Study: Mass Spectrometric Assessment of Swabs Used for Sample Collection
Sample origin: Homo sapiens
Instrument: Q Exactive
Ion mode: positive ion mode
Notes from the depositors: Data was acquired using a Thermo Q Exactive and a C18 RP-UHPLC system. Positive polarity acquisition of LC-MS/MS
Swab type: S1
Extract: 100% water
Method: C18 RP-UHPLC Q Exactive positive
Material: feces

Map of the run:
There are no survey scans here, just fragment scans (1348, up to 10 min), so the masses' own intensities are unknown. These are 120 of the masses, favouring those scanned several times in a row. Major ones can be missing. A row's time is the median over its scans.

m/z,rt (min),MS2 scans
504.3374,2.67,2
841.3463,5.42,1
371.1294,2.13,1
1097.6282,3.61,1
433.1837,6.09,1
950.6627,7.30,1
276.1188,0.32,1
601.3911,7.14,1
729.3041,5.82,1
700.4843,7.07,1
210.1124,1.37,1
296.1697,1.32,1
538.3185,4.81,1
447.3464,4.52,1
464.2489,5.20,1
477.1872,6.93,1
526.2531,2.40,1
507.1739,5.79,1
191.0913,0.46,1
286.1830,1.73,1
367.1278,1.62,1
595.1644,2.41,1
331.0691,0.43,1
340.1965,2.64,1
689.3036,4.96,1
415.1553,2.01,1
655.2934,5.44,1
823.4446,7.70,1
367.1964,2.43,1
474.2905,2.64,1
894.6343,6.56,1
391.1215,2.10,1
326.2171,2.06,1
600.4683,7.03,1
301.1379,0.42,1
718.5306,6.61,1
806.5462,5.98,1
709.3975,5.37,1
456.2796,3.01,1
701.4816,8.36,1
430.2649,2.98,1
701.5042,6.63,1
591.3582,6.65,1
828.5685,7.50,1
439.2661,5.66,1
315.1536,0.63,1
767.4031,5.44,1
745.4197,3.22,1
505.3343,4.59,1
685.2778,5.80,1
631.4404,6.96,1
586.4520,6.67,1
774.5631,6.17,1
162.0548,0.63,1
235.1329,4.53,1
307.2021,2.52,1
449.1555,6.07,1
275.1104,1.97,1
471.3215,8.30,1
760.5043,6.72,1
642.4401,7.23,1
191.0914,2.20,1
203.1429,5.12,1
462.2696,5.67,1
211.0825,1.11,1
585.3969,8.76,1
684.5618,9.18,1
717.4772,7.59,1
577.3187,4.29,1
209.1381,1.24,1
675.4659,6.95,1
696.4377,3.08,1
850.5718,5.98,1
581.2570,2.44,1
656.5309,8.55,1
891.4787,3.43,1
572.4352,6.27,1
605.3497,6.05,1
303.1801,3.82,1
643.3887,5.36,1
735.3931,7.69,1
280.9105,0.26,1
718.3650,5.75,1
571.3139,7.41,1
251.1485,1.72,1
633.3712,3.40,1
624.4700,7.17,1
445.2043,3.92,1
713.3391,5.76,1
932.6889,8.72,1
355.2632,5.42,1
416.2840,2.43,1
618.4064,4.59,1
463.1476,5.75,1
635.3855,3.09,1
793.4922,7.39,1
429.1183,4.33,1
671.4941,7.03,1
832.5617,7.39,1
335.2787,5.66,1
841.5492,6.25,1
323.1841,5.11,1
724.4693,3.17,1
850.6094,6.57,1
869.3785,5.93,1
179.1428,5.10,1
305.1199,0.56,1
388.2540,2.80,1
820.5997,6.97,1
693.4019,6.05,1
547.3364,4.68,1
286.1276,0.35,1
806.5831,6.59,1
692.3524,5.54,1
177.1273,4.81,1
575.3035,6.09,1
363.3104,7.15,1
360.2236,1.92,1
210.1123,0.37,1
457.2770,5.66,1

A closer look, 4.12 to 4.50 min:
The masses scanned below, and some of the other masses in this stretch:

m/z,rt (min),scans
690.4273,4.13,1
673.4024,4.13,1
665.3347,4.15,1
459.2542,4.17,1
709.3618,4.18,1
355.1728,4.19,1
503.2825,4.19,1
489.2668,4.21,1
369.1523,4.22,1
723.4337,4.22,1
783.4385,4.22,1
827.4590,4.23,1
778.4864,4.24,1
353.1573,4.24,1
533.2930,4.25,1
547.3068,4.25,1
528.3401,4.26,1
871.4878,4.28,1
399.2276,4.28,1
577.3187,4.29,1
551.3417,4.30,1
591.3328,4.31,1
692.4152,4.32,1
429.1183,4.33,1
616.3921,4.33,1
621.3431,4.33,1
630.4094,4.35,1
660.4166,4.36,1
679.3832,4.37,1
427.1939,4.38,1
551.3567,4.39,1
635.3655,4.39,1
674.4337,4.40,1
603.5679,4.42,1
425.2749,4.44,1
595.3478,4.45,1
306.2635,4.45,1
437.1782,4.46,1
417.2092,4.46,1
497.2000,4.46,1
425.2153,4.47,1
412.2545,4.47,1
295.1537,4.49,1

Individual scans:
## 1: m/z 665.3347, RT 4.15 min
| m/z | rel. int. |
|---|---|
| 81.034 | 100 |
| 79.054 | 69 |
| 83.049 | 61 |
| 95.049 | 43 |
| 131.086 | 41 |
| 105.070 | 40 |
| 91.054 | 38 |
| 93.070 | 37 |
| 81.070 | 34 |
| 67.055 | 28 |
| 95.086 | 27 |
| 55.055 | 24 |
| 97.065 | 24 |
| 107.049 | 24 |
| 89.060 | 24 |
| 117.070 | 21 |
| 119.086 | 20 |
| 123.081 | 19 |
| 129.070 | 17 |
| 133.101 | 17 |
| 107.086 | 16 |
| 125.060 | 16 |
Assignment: Tentative formulas, best first: C35H53O10S+ 0.51. If right, neutral C35H52O10S, [M+H]+. Under C35H53O10S+: assigned ions: 131.086 C10H11+, 129.070 C10H9+, 125.060 C7H9O2+, 123.081 C8H11O+, 119.086 C9H11+, 117.070 C9H9+, 107.086 C8H11+, 107.049 C7H7O+, 105.070 C8H9+, 97.065 C6H9O+, 95.086 C7H11+, 95.049 C6H7O+, 93.070 C7H9+, 91.054 C7H7+, 83.049 C5H7O+, 81.070 C6H9+, 81.034 C5H5O+, 79.054 C6H7+, 67.055 C5H7+, 55.055 C4H7+. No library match.

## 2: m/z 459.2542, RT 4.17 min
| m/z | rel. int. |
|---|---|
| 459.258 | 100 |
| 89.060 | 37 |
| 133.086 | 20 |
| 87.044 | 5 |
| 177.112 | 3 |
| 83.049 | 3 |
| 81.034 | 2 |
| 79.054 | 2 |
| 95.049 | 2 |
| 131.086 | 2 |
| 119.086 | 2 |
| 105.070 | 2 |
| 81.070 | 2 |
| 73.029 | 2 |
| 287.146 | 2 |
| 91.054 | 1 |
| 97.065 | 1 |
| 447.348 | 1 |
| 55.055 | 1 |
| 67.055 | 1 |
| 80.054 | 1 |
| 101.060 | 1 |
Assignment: Low-mass fragments fit 131.086 C10H11+, 119.086 C9H11+, 105.070 C8H9+, 95.049 C6H7O+, 89.060 C4H9O2+, 87.044 C4H7O2+, 83.049 C5H7O+, 81.034 C5H5O+, 79.054 C6H7+. No confident formula. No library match.

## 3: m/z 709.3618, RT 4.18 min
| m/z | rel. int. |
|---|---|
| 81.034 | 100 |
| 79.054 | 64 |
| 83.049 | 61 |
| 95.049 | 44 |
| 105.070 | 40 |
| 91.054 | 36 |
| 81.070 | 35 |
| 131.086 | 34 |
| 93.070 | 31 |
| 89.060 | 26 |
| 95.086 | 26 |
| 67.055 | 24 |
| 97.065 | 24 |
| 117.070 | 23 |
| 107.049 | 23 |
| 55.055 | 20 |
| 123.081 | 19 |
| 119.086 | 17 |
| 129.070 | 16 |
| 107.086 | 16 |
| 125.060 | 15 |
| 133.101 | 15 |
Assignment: Low-mass fragments fit 131.086 C10H11+, 129.070 C10H9+, 125.060 C7H9O2+, 123.081 C8H11O+, 119.086 C9H11+, 117.070 C9H9+, 107.086 C8H11+, 107.049 C7H7O+, 105.070 C8H9+, 97.065 C6H9O+, 95.086 C7H11+, 95.049 C6H7O+, 93.070 C7H9+, 91.054 C7H7+, 89.060 C4H9O2+, 83.049 C5H7O+, 81.070 C6H9+, 81.034 C5H5O+, 79.054 C6H7+, 67.055 C5H7+, 55.055 C4H7+. Tentative formulas, best first: C33H57O16+ 0.32. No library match.

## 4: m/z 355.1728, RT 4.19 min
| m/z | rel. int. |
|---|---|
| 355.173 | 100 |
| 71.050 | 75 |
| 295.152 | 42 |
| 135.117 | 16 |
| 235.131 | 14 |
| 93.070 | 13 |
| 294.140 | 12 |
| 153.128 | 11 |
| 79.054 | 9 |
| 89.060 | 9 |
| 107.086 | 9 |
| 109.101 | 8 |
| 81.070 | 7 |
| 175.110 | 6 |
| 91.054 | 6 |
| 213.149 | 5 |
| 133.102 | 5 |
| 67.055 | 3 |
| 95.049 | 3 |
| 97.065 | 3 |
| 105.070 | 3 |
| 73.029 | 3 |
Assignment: C16H28NaO7+; most likely C16H28O7 as [M+Na]+. No structure assigned.
Peaks: 355.173 = C16H28NaO7+ (precursor); 295.152 = C14H24NaO5+; 235.131 = C12H20NaO3+; 213.149 = C12H21O3+; 175.110 = C10H16NaO+; 153.128 = C10H17O+; 135.117 = C10H15+; 109.101 = C8H13+; 107.086 = C8H11+; 97.065 = C6H9O+; 95.049 = C6H7O+; 93.070 = C7H9+; 91.054 = C7H7+; 89.060 = C4H9O2+; 81.070 = C6H9+; 79.054 = C6H7+; 71.050 = C4H7O+; 67.055 = C5H7+

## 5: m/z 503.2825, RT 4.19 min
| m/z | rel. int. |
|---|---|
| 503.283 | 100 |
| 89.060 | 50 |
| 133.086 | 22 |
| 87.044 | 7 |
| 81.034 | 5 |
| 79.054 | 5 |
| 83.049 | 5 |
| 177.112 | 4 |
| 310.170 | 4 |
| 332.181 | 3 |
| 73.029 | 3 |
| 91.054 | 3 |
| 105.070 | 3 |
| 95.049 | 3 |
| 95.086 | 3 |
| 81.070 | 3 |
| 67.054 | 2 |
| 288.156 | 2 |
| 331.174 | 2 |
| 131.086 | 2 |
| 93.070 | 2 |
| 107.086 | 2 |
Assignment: Ion formula probably C23H44NaO10+. This ion alone may not settle the call.
Peaks: 503.283 = C23H44NaO10+ (precursor); 331.174 = C14H28NaO7+; 131.086 = C10H11+; 107.086 = C8H11+; 105.070 = C8H9+; 95.086 = C7H11+; 95.049 = C6H7O+; 93.070 = C7H9+; 91.054 = C7H7+; 89.060 = C4H9O2+; 87.044 = C4H7O2+; 83.049 = C5H7O+; 81.070 = C6H9+; 81.034 = C5H5O+; 79.054 = C6H7+; 73.029 = C3H5O2+; 67.054 = C5H7+

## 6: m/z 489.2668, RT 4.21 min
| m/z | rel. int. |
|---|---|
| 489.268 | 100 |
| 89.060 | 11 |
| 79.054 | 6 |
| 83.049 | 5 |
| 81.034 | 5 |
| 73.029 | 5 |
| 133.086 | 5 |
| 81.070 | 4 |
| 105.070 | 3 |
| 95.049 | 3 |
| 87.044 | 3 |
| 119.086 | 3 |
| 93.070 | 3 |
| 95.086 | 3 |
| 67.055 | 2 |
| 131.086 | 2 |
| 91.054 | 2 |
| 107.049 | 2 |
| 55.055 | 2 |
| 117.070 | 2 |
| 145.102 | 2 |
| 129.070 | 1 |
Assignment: Ion formula probably C22H42NaO10+. This ion alone may not settle the call.
Peaks: 489.268 = C22H42NaO10+ (precursor); 145.102 = C11H13+; 131.086 = C10H11+; 129.070 = C10H9+; 119.086 = C9H11+; 117.070 = C9H9+; 107.049 = C7H7O+; 105.070 = C8H9+; 95.086 = C7H11+; 95.049 = C6H7O+; 93.070 = C7H9+; 91.054 = C7H7+; 89.060 = C4H9O2+; 87.044 = C4H7O2+; 83.049 = C5H7O+; 81.070 = C6H9+; 81.034 = C5H5O+; 79.054 = C6H7+; 73.029 = C3H5O2+; 67.055 = C5H7+; 55.055 = C4H7+

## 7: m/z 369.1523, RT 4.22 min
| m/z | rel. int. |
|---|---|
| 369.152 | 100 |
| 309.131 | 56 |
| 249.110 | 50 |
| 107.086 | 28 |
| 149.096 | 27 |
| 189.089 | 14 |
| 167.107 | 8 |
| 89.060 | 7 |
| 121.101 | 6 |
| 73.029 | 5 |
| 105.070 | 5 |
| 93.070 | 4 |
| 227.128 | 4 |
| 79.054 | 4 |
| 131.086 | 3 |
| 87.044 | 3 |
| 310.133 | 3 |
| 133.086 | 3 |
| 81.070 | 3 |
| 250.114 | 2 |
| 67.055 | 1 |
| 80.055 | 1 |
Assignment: C16H26NaO8+; most likely C16H26O8 as [M+Na]+. No structure assigned.
Peaks: 369.152 = C16H26NaO8+ (precursor); 309.131 = C14H22NaO6+; 249.110 = C12H18NaO4+; 227.128 = C12H19O4+; 189.089 = C10H14NaO2+; 167.107 = C10H15O2+; 149.096 = C10H13O+; 131.086 = C10H11+; 121.101 = C9H13+; 107.086 = C8H11+; 105.070 = C8H9+; 93.070 = C7H9+; 89.060 = C4H9O2+; 87.044 = C4H7O2+; 81.070 = C6H9+; 79.054 = C6H7+; 73.029 = C3H5O2+

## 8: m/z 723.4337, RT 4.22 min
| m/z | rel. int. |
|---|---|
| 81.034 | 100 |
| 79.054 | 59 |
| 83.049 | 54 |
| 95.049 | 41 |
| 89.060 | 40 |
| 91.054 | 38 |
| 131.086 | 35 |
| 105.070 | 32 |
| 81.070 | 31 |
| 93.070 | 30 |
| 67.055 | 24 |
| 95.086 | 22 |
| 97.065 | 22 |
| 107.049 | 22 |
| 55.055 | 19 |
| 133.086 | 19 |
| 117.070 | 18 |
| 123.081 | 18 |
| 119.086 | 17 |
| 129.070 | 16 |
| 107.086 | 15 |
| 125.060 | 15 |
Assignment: Low-mass fragments fit 131.086 C10H11+, 129.070 C10H9+, 125.060 C7H9O2+, 123.081 C8H11O+, 119.086 C9H11+, 117.070 C9H9+, 107.086 C8H11+, 107.049 C7H7O+, 105.070 C8H9+, 97.065 C6H9O+, 95.086 C7H11+, 95.049 C6H7O+, 93.070 C7H9+, 91.054 C7H7+, 89.060 C4H9O2+, 83.049 C5H7O+, 81.070 C6H9+, 81.034 C5H5O+, 79.054 C6H7+, 67.055 C5H7+, 55.055 C4H7+. Tentative formulas, best first: C38H64N2O9P+ 0.13. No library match.

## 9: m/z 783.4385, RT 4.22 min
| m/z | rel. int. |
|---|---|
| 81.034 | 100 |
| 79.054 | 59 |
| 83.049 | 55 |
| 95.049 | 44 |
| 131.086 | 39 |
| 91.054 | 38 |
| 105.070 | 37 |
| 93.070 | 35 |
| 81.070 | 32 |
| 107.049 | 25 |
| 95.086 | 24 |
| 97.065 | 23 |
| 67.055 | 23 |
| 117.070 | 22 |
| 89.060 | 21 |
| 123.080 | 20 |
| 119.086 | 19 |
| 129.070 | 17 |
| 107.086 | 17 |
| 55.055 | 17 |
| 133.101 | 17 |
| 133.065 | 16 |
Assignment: Low-mass fragments fit 131.086 C10H11+, 129.070 C10H9+, 123.080 C8H11O+, 119.086 C9H11+, 117.070 C9H9+, 107.086 C8H11+, 107.049 C7H7O+, 105.070 C8H9+, 97.065 C6H9O+, 95.086 C7H11+, 95.049 C6H7O+, 93.070 C7H9+, 91.054 C7H7+, 89.060 C4H9O2+, 83.049 C5H7O+, 81.070 C6H9+, 81.034 C5H5O+, 79.054 C6H7+, 67.055 C5H7+, 55.055 C4H7+. No confident formula. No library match.

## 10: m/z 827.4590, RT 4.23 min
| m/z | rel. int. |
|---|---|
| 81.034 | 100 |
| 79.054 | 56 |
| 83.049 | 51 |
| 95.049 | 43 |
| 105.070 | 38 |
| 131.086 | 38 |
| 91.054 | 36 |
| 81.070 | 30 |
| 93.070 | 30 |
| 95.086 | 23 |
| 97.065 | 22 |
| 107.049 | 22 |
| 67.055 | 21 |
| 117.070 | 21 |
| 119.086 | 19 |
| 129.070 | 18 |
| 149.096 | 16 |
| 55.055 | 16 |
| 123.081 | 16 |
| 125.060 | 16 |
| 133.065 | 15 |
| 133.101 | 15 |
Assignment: Low-mass fragments fit 149.096 C10H13O+, 131.086 C10H11+, 129.070 C10H9+, 125.060 C7H9O2+, 123.081 C8H11O+, 119.086 C9H11+, 117.070 C9H9+, 107.049 C7H7O+, 105.070 C8H9+, 97.065 C6H9O+, 95.086 C7H11+, 95.049 C6H7O+, 93.070 C7H9+, 91.054 C7H7+, 83.049 C5H7O+, 81.070 C6H9+, 81.034 C5H5O+, 79.054 C6H7+, 67.055 C5H7+, 55.055 C4H7+. No confident formula. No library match.

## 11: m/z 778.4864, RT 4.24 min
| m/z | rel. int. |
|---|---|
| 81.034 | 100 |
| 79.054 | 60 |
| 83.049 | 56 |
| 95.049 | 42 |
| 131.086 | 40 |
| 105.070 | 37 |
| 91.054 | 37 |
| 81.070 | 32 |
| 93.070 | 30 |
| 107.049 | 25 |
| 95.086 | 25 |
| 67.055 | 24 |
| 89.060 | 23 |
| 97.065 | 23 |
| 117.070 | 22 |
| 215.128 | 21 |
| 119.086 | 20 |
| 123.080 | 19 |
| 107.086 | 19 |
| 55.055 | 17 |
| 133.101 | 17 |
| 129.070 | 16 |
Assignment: Low-mass fragments fit 131.086 C10H11+, 129.070 C10H9+, 123.080 C8H11O+, 119.086 C9H11+, 117.070 C9H9+, 107.086 C8H11+, 107.049 C7H7O+, 105.070 C8H9+, 97.065 C6H9O+, 95.086 C7H11+, 95.049 C6H7O+, 93.070 C7H9+, 91.054 C7H7+, 89.060 C4H9O2+, 83.049 C5H7O+, 81.070 C6H9+, 81.034 C5H5O+, 79.054 C6H7+, 67.055 C5H7+, 55.055 C4H7+. No confident formula. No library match.

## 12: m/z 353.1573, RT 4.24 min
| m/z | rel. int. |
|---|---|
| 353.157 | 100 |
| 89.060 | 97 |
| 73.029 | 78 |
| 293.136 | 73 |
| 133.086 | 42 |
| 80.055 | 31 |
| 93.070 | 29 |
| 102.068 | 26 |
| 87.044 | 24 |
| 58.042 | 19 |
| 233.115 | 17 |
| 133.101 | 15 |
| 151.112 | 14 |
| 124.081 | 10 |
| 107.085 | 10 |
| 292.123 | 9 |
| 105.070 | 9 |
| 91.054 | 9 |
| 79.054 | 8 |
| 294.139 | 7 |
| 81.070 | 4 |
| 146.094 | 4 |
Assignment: C16H26NaO7+; most likely C16H26O7 as [M+Na]+. No structure assigned.
Peaks: 353.157 = C16H26NaO7+ (precursor); 293.136 = C14H22NaO5+; 233.115 = C12H18NaO3+; 151.112 = C10H15O+; 107.085 = C8H11+; 105.070 = C8H9+; 93.070 = C7H9+; 91.054 = C7H7+; 89.060 = C4H9O2+; 87.044 = C4H7O2+; 81.070 = C6H9+; 79.054 = C6H7+; 73.029 = C3H5O2+

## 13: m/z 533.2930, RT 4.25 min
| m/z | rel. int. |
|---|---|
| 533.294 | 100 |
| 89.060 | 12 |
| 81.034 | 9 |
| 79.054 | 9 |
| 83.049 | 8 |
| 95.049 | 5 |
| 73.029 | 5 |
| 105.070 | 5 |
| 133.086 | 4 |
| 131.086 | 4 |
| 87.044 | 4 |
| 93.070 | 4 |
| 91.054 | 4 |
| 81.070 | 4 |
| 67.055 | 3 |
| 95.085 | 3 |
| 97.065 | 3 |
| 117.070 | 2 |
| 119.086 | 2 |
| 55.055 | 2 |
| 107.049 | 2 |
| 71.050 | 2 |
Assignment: C24H46NaO11+; most likely C24H46O11 as [M+Na]+. No structure assigned. This ion alone may not settle the call.
Peaks: 533.294 = C24H46NaO11+ (precursor); 131.086 = C10H11+; 119.086 = C9H11+; 117.070 = C9H9+; 107.049 = C7H7O+; 105.070 = C8H9+; 97.065 = C6H9O+; 95.085 = C7H11+; 95.049 = C6H7O+; 93.070 = C7H9+; 91.054 = C7H7+; 89.060 = C4H9O2+; 87.044 = C4H7O2+; 83.049 = C5H7O+; 81.070 = C6H9+; 81.034 = C5H5O+; 79.054 = C6H7+; 73.029 = C3H5O2+; 71.050 = C4H7O+; 67.055 = C5H7+; 55.055 = C4H7+

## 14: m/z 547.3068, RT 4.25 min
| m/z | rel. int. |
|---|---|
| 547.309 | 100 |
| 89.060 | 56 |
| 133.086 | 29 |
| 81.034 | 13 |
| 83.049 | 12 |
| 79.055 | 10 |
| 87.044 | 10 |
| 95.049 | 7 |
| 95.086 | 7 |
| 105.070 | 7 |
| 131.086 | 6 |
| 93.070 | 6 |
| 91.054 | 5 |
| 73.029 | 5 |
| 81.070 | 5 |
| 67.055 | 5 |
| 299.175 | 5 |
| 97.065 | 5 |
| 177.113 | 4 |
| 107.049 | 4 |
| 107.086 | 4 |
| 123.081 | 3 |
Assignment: Low-mass fragments fit 131.086 C10H11+, 123.081 C8H11O+, 107.086 C8H11+, 107.049 C7H7O+, 105.070 C8H9+, 97.065 C6H9O+, 95.086 C7H11+, 95.049 C6H7O+, 93.070 C7H9+, 91.054 C7H7+, 89.060 C4H9O2+, 87.044 C4H7O2+, 83.049 C5H7O+, 81.070 C6H9+, 81.034 C5H5O+, 79.055 C6H7+, 73.029 C3H5O2+, 67.055 C5H7+. Tentative formulas, best first: C22H47N2O13+ 0.10. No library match.

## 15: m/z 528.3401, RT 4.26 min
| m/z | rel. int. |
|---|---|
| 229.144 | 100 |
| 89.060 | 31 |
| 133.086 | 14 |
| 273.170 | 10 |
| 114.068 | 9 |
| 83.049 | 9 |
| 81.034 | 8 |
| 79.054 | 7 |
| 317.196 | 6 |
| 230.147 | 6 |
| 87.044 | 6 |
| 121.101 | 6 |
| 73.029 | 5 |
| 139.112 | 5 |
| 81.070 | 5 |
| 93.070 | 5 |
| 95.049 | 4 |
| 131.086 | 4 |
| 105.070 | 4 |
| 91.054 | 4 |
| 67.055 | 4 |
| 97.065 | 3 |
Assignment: C24H50NO11+; most likely C24H46O11 as [M+NH4]+. No structure assigned.
Peaks: 273.170 = C14H25O5+; 229.144 = C12H21O4+; 139.112 = C9H15O+; 131.086 = C10H11+; 121.101 = C9H13+; 105.070 = C8H9+; 95.049 = C6H7O+; 93.070 = C7H9+; 89.060 = C4H9O2+; 87.044 = C4H7O2+; 83.049 = C5H7O+; 81.070 = C6H9+; 81.034 = C5H5O+; 79.054 = C6H7+; 73.029 = C3H5O2+
Candidates for C24H46O11 [M+NH4]+, with the chance of each: O=C(O)CCCCCCCCC(=O)OCCOCCOCCOCCOCCOCCOCCO (in silico) 0.10; O=C(CCCCCCCCC(=O)OCCOCCOCCOCCO)OCCOCCOCCO (in silico) 0.04; none of these 0.86

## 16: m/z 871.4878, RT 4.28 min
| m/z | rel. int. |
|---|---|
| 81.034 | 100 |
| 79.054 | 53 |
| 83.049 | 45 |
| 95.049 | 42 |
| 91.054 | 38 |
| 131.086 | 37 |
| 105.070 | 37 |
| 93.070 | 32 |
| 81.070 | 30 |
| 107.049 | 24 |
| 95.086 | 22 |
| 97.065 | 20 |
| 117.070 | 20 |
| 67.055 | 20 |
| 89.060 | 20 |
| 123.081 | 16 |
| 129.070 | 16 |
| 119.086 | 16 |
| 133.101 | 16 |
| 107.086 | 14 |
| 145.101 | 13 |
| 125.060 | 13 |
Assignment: Low-mass fragments fit 145.101 C11H13+, 131.086 C10H11+, 129.070 C10H9+, 125.060 C7H9O2+, 123.081 C8H11O+, 119.086 C9H11+, 117.070 C9H9+, 107.086 C8H11+, 107.049 C7H7O+, 105.070 C8H9+, 97.065 C6H9O+, 95.086 C7H11+, 95.049 C6H7O+, 93.070 C7H9+, 91.054 C7H7+, 89.060 C4H9O2+, 83.049 C5H7O+, 81.070 C6H9+, 81.034 C5H5O+, 79.054 C6H7+, 67.055 C5H7+. No confident formula. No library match.

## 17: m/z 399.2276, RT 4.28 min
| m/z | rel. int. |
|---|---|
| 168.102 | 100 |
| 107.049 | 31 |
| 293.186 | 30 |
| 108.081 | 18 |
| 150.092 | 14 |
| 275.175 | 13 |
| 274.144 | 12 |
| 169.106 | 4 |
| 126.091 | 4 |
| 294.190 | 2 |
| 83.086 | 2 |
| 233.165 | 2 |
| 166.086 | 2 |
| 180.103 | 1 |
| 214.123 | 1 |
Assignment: C23H31N2O4+; most likely C23H30N2O4 as [M+H]+. No structure assigned.
Peaks: 293.186 = C16H25N2O3+; 275.175 = C16H23N2O2+; 274.144 = C16H20NO3+; 168.102 = C9H14NO2+; 150.092 = C9H12NO+; 108.081 = C7H10N+; 107.049 = C7H7O+

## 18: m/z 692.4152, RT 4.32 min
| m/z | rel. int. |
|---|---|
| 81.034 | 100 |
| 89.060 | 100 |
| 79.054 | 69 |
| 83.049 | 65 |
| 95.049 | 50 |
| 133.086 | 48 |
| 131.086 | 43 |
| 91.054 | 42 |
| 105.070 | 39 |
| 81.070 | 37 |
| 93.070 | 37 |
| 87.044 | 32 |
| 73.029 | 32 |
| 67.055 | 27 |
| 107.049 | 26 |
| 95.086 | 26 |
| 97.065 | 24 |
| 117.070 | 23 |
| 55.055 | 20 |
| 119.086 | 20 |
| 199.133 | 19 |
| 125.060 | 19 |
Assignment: Low-mass fragments fit 131.086 C10H11+, 125.060 C7H9O2+, 119.086 C9H11+, 117.070 C9H9+, 107.049 C7H7O+, 105.070 C8H9+, 97.065 C6H9O+, 95.086 C7H11+, 95.049 C6H7O+, 93.070 C7H9+, 91.054 C7H7+, 89.060 C4H9O2+, 87.044 C4H7O2+, 83.049 C5H7O+, 81.070 C6H9+, 81.034 C5H5O+, 79.054 C6H7+, 73.029 C3H5O2+, 67.055 C5H7+, 55.055 C4H7+. No confident formula. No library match.

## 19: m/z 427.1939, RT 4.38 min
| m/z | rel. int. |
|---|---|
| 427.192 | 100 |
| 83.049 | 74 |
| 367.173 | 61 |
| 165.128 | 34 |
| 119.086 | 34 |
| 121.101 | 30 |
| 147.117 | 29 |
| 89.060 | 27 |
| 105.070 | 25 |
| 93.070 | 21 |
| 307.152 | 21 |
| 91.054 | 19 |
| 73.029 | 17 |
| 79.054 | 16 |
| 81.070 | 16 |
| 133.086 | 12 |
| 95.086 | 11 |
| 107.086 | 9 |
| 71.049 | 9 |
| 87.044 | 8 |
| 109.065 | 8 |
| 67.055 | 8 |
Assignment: C19H32NaO9+; most likely C19H32O9 as [M+Na]+. No structure assigned. Likely class: Carboxylic acids and derivatives.
Peaks: 427.192 = C19H32NaO9+ (precursor); 367.173 = C17H28NaO7+; 307.152 = C15H24NaO5+; 165.128 = C11H17O+; 147.117 = C11H15+; 121.101 = C9H13+; 119.086 = C9H11+; 109.065 = C7H9O+; 107.086 = C8H11+; 105.070 = C8H9+; 95.086 = C7H11+; 93.070 = C7H9+; 91.054 = C7H7+; 89.060 = C4H9O2+; 87.044 = C4H7O2+; 83.049 = C5H7O+; 81.070 = C6H9+; 79.054 = C6H7+; 73.029 = C3H5O2+; 71.049 = C4H7O+; 67.055 = C5H7+

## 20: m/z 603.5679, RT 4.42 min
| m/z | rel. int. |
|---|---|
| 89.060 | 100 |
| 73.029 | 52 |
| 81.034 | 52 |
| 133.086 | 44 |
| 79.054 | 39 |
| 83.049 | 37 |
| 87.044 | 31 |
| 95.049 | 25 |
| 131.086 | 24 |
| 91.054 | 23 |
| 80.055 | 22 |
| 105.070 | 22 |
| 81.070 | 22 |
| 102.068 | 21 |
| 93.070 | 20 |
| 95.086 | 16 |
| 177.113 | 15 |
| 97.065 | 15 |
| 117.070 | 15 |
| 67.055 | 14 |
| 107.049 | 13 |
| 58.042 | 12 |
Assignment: Low-mass fragments fit 131.086 C10H11+, 117.070 C9H9+, 107.049 C7H7O+, 105.070 C8H9+, 97.065 C6H9O+, 95.086 C7H11+, 95.049 C6H7O+, 93.070 C7H9+, 91.054 C7H7+, 89.060 C4H9O2+, 87.044 C4H7O2+, 83.049 C5H7O+, 81.070 C6H9+, 81.034 C5H5O+, 79.054 C6H7+, 73.029 C3H5O2+, 67.055 C5H7+. No confident formula. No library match.

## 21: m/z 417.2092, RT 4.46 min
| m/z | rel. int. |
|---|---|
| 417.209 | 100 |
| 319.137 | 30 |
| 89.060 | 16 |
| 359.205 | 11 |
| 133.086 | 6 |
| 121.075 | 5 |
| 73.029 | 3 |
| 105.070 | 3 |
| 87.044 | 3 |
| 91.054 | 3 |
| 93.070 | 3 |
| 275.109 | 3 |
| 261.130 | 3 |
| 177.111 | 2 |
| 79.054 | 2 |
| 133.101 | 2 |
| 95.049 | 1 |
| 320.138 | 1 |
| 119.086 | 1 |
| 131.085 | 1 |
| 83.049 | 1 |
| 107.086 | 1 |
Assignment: C18H34NaO9+; most likely C18H34O9 as [M+Na]+. No structure assigned.
Peaks: 417.209 = C18H34NaO9+ (precursor); 359.205 = C16H32NaO7+; 319.137 = C12H24NaO8+; 131.085 = C10H11+; 119.086 = C9H11+; 107.086 = C8H11+; 105.070 = C8H9+; 95.049 = C6H7O+; 93.070 = C7H9+; 91.054 = C7H7+; 89.060 = C4H9O2+; 87.044 = C4H7O2+; 83.049 = C5H7O+; 79.054 = C6H7+; 73.029 = C3H5O2+
Candidates for C18H34O9 [M+Na]+, with the chance of each: CCCCCC(=O)OCCOCCOCCOCCOCCOCC(=O)O 0.10; none of these 0.90

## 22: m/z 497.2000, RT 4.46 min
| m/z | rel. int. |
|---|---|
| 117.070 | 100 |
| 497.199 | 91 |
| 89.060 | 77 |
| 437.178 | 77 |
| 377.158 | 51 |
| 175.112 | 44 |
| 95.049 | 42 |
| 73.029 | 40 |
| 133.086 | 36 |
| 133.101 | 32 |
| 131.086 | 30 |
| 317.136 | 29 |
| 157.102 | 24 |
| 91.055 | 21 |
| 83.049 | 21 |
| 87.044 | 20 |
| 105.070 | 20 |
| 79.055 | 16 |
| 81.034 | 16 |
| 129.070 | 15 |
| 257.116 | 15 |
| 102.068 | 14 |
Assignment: C22H34NaO11+; most likely C22H34O11 as [M+Na]+. No structure assigned.
Peaks: 497.199 = C22H34NaO11+ (precursor); 437.178 = C20H30NaO9+; 377.158 = C18H26NaO7+; 317.136 = C16H22NaO5+; 257.116 = C14H18NaO3+; 175.112 = C12H15O+; 157.102 = C12H13+; 131.086 = C10H11+; 129.070 = C10H9+; 117.070 = C9H9+; 105.070 = C8H9+; 95.049 = C6H7O+; 91.055 = C7H7+; 89.060 = C4H9O2+; 87.044 = C4H7O2+; 83.049 = C5H7O+; 81.034 = C5H5O+; 79.055 = C6H7+; 73.029 = C3H5O2+

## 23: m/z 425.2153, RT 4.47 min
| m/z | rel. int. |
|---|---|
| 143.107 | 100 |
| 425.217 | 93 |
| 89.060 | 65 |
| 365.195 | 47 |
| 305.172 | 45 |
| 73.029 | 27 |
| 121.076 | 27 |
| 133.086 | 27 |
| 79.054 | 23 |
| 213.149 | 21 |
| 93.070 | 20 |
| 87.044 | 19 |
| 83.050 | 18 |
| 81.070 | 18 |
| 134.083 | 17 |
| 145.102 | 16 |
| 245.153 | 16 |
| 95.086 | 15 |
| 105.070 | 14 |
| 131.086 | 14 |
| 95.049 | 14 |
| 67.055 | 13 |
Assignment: C20H34NaO8+; most likely C20H34O8 as [M+Na]+. No structure assigned. A better scan would help confirm this.
Peaks: 425.217 = C20H34NaO8+ (precursor); 365.195 = C20H29O6+; 305.172 = C16H26NaO4+; 213.149 = C12H21O3+; 145.102 = C11H13+; 143.107 = C8H15O2+; 131.086 = C10H11+; 105.070 = C8H9+; 95.086 = C7H11+; 95.049 = C6H7O+; 93.070 = C7H9+; 89.060 = C4H9O2+; 87.044 = C4H7O2+; 83.050 = C5H7O+; 81.070 = C6H9+; 79.054 = C6H7+; 73.029 = C3H5O2+; 67.055 = C5H7+

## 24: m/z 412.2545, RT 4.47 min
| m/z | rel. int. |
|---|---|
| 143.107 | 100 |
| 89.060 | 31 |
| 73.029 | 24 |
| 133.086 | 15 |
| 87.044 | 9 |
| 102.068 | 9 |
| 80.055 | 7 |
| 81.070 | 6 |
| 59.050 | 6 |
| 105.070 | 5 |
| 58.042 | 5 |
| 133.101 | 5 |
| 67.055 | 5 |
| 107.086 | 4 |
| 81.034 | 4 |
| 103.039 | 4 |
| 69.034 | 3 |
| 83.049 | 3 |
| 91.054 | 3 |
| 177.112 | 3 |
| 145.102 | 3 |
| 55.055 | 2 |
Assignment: Appears at about the same time as scan 21, and the two masses fit one molecule, C18H34O9, as [M+Na]+ there and [M+NH4]+ here. That would make the ion C18H38NO9+.
Peaks: 143.107 = C8H15O2+; 107.086 = C8H11+; 105.070 = C8H9+; 103.039 = C4H7O3+; 89.060 = C4H9O2+; 87.044 = C4H7O2+; 81.070 = C6H9+; 81.034 = C5H5O+; 73.029 = C3H5O2+; 67.055 = C5H7+; 59.050 = C3H7O+

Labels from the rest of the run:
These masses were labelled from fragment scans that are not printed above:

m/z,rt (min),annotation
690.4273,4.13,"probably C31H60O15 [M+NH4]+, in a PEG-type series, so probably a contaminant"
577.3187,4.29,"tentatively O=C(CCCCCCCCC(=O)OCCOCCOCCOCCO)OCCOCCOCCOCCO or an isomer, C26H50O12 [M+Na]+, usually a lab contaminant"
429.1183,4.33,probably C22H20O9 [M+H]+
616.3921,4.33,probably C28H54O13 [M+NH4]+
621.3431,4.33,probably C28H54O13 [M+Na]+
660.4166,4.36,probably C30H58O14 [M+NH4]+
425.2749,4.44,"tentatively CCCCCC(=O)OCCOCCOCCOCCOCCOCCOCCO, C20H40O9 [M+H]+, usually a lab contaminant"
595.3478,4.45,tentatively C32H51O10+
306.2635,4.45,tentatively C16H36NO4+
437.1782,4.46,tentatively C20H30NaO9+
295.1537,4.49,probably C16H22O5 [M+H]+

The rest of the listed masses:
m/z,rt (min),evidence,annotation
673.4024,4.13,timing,"probably [M+H]+ of the molecule that gives 690.4273 (C31H60O15), in a PEG-type series, so probably a contaminant"
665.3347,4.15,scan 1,no label
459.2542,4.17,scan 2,no label
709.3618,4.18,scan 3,no label
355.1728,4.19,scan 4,probably C16H28O7 [M+Na]+
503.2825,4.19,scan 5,tentatively C23H44NaO10+
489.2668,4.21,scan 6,tentatively C22H42NaO10+
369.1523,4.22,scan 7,probably C16H26O8 [M+Na]+
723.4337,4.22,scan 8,no label
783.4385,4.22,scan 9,no label
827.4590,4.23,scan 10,no label
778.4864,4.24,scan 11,no label
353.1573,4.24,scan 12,probably C16H26O7 [M+Na]+
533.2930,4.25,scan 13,probably C24H46O11 [M+Na]+
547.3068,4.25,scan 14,no label
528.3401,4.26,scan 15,probably C24H46O11 [M+NH4]+
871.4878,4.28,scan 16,no label
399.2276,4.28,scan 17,probably C23H30N2O4 [M+H]+
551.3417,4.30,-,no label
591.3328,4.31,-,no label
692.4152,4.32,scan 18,no label
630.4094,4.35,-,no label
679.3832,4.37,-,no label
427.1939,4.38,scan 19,probably C19H32O9 [M+Na]+
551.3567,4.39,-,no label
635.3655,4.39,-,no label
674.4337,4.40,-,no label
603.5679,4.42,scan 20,no label
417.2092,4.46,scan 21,probably C18H34O9 [M+Na]+
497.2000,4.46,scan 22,probably C22H34O11 [M+Na]+
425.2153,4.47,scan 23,probably C20H34O8 [M+Na]+
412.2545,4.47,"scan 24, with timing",probably [M+NH4]+ of the molecule that gives 417.2092 (C18H34O9)

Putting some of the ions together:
- At 4.13 min, 2 masses probably come from one molecule, C31H60O15, in a PEG-type series, so probably a contaminant: 690.4273 [M+NH4]+ and 673.4024 [M+H]+.
- At 4.46 min, 2 masses probably come from one molecule, C18H34O9: 417.2092 [M+Na]+ and 412.2545 [M+NH4]+.